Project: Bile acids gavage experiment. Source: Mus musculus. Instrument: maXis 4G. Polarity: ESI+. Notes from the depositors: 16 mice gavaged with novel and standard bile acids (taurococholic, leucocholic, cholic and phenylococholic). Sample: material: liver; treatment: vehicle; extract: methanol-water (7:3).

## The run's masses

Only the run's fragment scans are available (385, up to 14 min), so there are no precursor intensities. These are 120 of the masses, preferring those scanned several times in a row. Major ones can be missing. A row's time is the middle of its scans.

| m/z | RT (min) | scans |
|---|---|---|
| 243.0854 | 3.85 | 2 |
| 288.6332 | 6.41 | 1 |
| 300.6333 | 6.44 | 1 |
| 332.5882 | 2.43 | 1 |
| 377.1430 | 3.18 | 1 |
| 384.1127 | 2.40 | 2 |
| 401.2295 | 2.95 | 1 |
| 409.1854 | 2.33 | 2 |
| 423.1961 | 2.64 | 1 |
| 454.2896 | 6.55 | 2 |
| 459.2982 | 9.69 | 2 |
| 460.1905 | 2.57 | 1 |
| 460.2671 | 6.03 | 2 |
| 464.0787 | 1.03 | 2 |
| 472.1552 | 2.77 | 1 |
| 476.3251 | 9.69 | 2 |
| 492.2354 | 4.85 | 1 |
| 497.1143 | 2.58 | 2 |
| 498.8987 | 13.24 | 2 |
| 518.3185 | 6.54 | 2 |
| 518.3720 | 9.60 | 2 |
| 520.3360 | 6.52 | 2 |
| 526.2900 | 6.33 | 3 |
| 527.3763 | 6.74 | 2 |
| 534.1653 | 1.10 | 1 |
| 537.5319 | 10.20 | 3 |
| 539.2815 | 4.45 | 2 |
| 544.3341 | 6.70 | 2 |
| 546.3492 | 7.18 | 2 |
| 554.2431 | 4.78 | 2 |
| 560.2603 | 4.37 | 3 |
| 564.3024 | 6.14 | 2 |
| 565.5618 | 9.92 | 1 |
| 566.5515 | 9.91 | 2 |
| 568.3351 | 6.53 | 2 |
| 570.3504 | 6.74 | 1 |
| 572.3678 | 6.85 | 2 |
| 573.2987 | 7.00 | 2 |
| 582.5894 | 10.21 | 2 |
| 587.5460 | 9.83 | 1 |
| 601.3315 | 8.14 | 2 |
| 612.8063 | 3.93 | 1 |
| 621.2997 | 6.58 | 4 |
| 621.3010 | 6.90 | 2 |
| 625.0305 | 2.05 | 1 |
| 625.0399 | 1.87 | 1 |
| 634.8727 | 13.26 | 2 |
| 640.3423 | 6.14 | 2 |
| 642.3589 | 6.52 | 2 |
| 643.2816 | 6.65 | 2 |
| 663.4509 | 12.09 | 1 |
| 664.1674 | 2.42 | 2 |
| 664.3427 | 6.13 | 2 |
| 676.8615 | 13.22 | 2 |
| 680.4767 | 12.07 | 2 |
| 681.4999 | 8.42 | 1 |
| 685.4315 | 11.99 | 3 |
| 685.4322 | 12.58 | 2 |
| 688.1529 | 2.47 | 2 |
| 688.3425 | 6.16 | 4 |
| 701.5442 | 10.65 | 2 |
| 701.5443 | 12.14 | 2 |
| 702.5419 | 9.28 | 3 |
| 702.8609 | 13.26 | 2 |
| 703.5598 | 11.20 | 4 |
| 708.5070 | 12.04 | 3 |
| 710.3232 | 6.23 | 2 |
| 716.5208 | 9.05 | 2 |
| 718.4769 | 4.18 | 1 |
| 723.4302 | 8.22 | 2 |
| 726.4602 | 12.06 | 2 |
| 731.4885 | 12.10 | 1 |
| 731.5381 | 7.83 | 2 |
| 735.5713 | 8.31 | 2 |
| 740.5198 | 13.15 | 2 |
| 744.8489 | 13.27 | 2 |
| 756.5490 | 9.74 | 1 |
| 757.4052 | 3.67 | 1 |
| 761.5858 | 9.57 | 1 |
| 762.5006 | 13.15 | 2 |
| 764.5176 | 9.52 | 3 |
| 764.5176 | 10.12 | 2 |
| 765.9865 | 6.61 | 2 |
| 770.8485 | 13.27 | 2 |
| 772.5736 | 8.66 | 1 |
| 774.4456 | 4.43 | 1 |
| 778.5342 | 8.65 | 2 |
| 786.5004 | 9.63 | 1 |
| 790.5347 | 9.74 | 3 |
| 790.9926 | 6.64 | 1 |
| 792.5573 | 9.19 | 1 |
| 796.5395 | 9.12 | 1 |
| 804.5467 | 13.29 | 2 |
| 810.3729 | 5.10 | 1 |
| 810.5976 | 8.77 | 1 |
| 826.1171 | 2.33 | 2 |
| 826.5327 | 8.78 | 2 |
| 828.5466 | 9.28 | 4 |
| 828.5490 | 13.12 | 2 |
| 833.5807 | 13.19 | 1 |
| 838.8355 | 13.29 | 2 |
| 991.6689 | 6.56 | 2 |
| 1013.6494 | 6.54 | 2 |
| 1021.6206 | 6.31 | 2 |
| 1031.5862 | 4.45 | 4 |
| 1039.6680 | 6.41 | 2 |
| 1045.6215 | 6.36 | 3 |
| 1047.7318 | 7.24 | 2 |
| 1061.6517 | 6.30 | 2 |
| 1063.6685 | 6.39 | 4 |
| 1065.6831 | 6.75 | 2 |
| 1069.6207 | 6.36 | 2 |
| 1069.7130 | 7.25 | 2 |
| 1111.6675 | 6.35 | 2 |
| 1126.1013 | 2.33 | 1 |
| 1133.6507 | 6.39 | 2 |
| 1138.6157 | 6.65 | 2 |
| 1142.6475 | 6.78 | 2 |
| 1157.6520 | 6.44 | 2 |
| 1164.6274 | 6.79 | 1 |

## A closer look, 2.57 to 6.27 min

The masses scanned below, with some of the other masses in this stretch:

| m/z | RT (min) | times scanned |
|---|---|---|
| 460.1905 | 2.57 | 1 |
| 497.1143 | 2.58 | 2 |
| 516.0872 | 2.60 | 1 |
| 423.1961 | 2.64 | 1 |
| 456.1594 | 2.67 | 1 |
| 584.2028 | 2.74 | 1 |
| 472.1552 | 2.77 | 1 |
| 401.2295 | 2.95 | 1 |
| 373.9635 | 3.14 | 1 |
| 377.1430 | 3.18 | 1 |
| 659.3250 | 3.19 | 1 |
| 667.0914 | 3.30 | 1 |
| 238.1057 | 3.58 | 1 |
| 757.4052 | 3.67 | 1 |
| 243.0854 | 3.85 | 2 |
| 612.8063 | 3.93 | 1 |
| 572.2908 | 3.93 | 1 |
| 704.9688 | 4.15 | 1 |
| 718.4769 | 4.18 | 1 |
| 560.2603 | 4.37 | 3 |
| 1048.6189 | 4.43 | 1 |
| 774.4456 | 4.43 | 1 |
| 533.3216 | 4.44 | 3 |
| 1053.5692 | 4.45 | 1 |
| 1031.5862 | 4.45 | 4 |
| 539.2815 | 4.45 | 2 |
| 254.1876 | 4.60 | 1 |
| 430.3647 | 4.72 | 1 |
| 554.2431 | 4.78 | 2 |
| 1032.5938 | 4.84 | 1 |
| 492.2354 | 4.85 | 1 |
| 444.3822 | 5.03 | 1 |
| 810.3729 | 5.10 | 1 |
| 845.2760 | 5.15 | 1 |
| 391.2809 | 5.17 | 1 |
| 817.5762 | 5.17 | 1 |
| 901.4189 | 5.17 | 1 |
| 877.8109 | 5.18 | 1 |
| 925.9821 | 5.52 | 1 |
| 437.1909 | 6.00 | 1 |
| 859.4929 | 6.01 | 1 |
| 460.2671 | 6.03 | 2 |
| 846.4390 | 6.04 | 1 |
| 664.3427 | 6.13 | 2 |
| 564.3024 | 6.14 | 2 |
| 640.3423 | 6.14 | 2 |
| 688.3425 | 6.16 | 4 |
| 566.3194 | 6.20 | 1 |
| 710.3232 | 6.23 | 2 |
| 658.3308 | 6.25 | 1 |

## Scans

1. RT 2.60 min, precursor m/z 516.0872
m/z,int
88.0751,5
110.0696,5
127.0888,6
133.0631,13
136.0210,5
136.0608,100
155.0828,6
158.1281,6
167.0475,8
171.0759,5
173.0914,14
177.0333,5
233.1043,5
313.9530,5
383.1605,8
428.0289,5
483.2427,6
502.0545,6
By mass alone: 173.0914 C7H13N2O3+, 158.1281 C7H16N3O+.

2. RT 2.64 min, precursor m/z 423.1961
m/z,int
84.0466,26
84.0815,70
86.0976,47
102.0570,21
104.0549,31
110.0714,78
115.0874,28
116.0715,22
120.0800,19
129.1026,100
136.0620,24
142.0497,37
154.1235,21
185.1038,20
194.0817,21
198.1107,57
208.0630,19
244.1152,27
By mass alone: 154.1235 C9H16NO+, 142.0497 C6H8NO3+, 129.1026 C6H13N2O+, 120.0800 C8H10N+, 116.0715 C5H10NO2+, 115.0874 C5H11N2O+, 84.0815 C5H10N+.

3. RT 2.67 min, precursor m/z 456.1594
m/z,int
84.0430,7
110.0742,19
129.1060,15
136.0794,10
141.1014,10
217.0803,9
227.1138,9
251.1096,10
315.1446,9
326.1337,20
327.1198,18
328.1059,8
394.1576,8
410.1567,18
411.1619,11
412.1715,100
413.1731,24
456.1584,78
Best ion formula, uncertain: C20H22N7O6+.
Assigned peaks: 141.1014 C7H13N2O+; 227.1138 C9H15N4O3+; 251.1096 C6H15N6O5+; 315.1446 C16H19N4O3+; 327.1198 C15H15N6O3+; 410.1567 C19H20N7O4+ loss of CH2O2; 411.1619 C19H21N7O4+•; 412.1715 C19H22N7O4+ loss of CO2; 456.1584 C20H22N7O6+ precursor
Structure candidates for C20H23N7O7 [M+H-H2O]+, most likely first: 0.25 Folinic acid, Nc1nc(=O)c2c([nH]1)NCC(CNc1ccc(C(=O)NC(CCC(=O)O)C(=O)O)cc1)N2C=O; 0.75 something else

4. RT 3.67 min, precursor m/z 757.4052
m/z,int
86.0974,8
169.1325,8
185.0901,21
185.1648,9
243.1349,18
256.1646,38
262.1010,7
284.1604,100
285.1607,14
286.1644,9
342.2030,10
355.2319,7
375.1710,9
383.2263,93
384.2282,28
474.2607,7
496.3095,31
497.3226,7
By mass alone: 86.0974 C5H12N+.

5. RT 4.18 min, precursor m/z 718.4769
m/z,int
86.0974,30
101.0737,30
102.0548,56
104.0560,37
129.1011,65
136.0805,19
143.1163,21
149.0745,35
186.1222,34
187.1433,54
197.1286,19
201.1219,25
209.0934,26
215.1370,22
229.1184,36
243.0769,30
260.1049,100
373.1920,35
By mass alone: 102.0548 C4H8NO2+, 86.0974 C5H12N+.

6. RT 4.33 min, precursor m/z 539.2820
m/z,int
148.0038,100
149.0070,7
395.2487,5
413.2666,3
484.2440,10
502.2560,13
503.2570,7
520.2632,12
Composition C26H45NNaO7S+; not identified further. The selected precursor is its M+1 isotope peak.

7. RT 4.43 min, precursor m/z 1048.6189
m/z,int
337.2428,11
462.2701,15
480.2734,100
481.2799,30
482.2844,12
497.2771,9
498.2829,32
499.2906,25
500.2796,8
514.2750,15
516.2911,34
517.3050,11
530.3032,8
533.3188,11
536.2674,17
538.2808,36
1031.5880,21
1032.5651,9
Best ion formula, uncertain: C52H94N3O14S2+. Another ion of the same compound would help confirm this.
Assigned peaks: 1031.5880 C52H91N2O14S2+ loss of NH3

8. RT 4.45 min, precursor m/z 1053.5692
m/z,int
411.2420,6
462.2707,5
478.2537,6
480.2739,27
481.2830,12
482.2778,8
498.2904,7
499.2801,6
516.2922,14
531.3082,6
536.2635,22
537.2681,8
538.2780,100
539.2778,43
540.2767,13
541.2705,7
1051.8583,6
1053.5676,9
Composition C52H90N2NaO14S2+; not identified further. Some main peaks are unassigned, so the spectrum may be mixed.

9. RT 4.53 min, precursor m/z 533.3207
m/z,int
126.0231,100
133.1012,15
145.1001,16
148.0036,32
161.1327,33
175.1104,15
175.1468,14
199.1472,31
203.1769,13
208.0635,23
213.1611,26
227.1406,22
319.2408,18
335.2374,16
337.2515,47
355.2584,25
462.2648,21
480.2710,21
Best ion formula, uncertain: C26H49N2O7S+. Class: Steroids and steroid derivatives.
Assigned peaks: 133.1012 C10H13+; 145.1001 C11H13+; 161.1327 C12H17+; 175.1104 C12H15O+; 175.1468 C13H19+; 199.1472 C15H19+; 208.0635 C7H14NO4S+; 213.1611 C11H21N2O2+; 355.2584 C19H35N2O4+; 462.2648 C26H40NO4S+

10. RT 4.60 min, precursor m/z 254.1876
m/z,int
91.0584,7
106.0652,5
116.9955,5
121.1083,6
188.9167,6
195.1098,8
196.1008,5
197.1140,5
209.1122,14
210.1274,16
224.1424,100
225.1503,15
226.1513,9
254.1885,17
Candidate ion formulas, none certain: C18H24N+ 0.54. The first would be C18H23N as [M+H]+. Assuming C18H24N+: fragment formulas: 224.1424 C16H18N+, 210.1274 C15H16N+, 106.0652 C7H8N+.

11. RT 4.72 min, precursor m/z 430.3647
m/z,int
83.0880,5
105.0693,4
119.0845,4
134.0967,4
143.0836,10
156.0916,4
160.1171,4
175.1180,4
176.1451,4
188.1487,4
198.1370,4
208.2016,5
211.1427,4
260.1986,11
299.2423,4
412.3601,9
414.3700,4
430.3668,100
Best ion formula, uncertain: C28H48NO2+. A better scan would help confirm this.

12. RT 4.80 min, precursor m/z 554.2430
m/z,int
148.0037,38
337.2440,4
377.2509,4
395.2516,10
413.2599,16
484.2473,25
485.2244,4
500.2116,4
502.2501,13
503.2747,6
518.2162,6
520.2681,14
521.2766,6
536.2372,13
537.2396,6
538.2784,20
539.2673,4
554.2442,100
Neutral losses: H2O to 536.2372, 3 H2O to 500.2116.

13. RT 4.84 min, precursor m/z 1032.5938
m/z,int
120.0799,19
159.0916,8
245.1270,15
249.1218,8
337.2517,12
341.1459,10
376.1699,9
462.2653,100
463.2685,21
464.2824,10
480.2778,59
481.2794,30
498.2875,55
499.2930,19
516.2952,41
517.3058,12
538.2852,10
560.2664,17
Best ion formula, uncertain: C52H91N2O14S2+. The selected precursor is its M+1 isotope peak.

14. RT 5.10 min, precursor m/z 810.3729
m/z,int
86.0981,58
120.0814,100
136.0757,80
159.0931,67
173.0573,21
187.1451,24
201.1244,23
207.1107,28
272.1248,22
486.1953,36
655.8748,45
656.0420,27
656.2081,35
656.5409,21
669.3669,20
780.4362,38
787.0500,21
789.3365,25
By mass alone: 120.0814 C8H10N+.

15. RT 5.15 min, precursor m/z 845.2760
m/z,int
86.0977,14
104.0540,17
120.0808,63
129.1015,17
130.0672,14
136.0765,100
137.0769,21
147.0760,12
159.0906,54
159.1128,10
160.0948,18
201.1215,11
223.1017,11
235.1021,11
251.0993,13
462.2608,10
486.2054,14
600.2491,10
By mass alone: 147.0760 C5H11N2O3+, 136.0765 C8H10NO+, 120.0808 C8H10N+.

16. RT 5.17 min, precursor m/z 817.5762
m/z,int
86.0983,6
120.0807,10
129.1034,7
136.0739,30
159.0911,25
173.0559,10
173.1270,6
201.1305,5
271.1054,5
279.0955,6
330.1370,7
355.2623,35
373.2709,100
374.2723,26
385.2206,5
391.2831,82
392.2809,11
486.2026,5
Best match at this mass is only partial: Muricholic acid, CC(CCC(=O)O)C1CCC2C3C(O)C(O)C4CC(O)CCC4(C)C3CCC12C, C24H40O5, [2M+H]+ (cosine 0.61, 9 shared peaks). By mass alone: 159.0911 C10H11N2+, 120.0807 C8H10N+.

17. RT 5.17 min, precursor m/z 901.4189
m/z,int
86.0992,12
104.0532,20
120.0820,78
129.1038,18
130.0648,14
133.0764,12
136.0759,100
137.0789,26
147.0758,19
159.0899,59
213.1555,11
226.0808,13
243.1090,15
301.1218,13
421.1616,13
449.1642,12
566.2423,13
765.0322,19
Best ion formula, uncertain: C49H57N8O9+.
Assigned peaks: 130.0648 C9H8N+; 133.0764 C8H9N2+; 136.0759 C8H10NO+; 147.0758 C5H11N2O3+

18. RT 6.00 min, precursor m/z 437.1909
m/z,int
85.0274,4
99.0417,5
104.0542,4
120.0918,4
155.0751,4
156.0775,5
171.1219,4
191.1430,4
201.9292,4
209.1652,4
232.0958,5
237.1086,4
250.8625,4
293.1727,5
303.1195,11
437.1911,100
Best ion formula, uncertain: C24H30NaO6+. A better scan would help confirm this.
Assigned peaks: 85.0274 C4H5O2+; 99.0417 C3H8NaO2+; 191.1430 C13H19O+; 237.1086 C11H18NaO4+; 303.1195 C15H20NaO5+; 437.1911 C24H30NaO6+ precursor

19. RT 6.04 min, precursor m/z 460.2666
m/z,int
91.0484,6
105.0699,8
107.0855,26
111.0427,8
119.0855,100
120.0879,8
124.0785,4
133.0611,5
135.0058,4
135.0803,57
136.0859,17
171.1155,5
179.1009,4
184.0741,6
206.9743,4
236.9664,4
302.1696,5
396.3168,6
Best ion formula, uncertain: C26H38NO6+. A better scan would help confirm this.
Assigned peaks: 105.0699 C8H9+; 107.0855 C8H11+; 119.0855 C9H11+; 135.0803 C9H11O+; 171.1155 C13H15+

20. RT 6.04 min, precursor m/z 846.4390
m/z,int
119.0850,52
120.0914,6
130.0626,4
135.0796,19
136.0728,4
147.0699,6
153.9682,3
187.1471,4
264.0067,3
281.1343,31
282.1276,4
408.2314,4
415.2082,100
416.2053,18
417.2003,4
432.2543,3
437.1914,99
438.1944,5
Best ion formula, uncertain: C48H64NO12+. Another ion of the same compound would help confirm this.
Assigned peaks: 119.0850 C9H11+; 135.0796 C9H11O+; 416.2053 C23H30NO6+; 437.1914 C33H25O+

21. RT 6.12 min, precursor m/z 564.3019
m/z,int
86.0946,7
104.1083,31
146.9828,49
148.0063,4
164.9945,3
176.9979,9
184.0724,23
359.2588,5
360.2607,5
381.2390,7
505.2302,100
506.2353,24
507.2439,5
Probably LPC 20:5, C28H48NO7P, as [M+Na]+.
Assigned peaks: 359.2588 C23H35O3+; 505.2302 C25H39NaO7P+ loss of C3H9N

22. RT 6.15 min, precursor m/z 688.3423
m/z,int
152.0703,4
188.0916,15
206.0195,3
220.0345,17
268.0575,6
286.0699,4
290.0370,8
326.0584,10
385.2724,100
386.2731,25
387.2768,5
Best ion formula, uncertain: C33H55NO12P+.
Assigned peaks: 152.0703 C8H10NO2+; 188.0916 C8H14NO4+; 268.0575 C8H15NO7P+
Structure candidates for C33H54NO12P [M+H]+, most likely first: 0.33 CCC=CCC=CCC=CCC=CCC=CCC=CCCC(=O)OC(CO)COP(=O)(O)OCCNCC1(O)OCC(O)C(O)C1O; 0.14 CCC=CCC=CCC=CCC=CCC=CCC=CCCC(=O)OCC(O)COP(=O)(O)OCCNCC1(O)OCC(O)C(O)C1O; 0.53 something else

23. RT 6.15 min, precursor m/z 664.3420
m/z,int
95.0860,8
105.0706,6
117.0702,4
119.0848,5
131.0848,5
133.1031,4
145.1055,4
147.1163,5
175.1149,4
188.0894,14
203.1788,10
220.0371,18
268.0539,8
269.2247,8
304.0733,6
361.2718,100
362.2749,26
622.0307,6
C31H55NO12P+; most likely C31H54NO12P as [M+H]+. No structure assigned.
Assigned peaks: 95.0860 C7H11+; 105.0706 C8H9+; 119.0848 C9H11+; 131.0848 C10H11+; 147.1163 C11H15+; 203.1788 C15H23+; 220.0371 C7H11NO5P+; 269.2247 C20H29+; 361.2718 C23H37O3+
Structure candidates for C31H54NO12P [M+H]+, most likely first: 0.15 CCCCCC=CCC=CCC=CCC=CCCCC(=O)OC(CO)COP(=O)(O)OCCNCC1(O)OCC(O)C(O)C1O (in silico); 0.05 CCCCCC=CCC=CCC=CCC=CCCCC(=O)OCC(O)COP(=O)(O)OCCNCC1(O)OCC(O)C(O)C1O (in silico); 0.80 something else

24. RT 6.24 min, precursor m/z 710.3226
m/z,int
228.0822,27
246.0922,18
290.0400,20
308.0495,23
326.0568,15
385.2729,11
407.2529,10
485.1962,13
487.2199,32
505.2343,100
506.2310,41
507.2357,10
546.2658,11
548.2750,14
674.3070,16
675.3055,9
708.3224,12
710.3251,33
Best ion formula, uncertain: C33H54NNaO12P+.
Assigned peaks: 246.0922 C17H12NO+; 506.2310 C26H37NO7P+; 548.2750 C27H44NNaO7P+
Structure candidates for C33H54NO12P [M+Na]+, most likely first: 0.47 CCC=CCC=CCC=CCC=CCC=CCC=CCCC(=O)OCC(O)COP(=O)(O)OCCNCC1(O)OCC(O)C(O)C1O; 0.05 CCC=CCC=CCC=CCC=CCC=CCC=CCCC(=O)OC(CO)COP(=O)(O)OCCNCC1(O)OCC(O)C(O)C1O; 0.48 something else

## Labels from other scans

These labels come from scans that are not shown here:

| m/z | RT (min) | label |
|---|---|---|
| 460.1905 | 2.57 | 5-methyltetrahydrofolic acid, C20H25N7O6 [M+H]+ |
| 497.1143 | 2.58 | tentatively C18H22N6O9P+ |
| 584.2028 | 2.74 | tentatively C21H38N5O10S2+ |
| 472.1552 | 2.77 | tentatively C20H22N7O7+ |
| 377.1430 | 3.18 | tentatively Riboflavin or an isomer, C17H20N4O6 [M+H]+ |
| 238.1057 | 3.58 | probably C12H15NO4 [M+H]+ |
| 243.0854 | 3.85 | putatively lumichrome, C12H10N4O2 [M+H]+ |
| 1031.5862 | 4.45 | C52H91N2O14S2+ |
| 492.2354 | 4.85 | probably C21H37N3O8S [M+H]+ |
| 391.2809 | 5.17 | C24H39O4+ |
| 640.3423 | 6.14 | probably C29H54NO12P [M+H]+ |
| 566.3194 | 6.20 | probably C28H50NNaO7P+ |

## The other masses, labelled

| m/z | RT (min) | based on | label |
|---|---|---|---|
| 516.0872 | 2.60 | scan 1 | unassigned |
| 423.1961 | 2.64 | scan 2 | unassigned |
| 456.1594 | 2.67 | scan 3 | tentatively C20H22N7O6+ |
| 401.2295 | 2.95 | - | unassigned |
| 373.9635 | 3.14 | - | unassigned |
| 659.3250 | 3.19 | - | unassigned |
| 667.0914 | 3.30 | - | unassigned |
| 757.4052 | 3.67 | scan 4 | unassigned |
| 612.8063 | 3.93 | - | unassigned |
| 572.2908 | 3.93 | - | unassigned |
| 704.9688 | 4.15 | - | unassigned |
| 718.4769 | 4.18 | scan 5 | unassigned |
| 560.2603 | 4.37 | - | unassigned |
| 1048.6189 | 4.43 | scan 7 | tentatively C52H94N3O14S2+ |
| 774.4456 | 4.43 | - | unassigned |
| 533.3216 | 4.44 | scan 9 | tentatively C26H49N2O7S+ |
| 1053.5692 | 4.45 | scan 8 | probably C52H90N2NaO14S2+ (the spectrum may be mixed) |
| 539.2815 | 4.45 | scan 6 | perhaps an isotope peak of C26H45NNaO7S+ |
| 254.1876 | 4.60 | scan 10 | unassigned |
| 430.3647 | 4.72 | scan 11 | tentatively C28H48NO2+ |
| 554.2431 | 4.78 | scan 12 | unassigned |
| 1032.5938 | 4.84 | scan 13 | perhaps an isotope peak of C52H91N2O14S2+ |
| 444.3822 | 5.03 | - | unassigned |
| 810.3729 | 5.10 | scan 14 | unassigned |
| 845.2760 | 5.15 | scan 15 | unassigned |
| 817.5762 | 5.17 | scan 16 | unassigned |
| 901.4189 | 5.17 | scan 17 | tentatively C49H57N8O9+ |
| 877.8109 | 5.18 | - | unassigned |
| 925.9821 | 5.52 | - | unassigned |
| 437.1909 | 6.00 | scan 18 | tentatively C24H30NaO6+ |
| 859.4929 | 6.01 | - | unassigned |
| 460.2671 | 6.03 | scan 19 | tentatively C26H38NO6+ |
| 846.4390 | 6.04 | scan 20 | tentatively C48H64NO12+ |
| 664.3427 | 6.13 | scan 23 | probably C31H54NO12P [M+H]+ |
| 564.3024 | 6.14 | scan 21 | likely LPC 20:5, C28H48NO7P [M+Na]+ |
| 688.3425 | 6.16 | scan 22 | tentatively C33H55NO12P+ |
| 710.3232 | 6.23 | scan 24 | tentatively C33H54NNaO12P+ |
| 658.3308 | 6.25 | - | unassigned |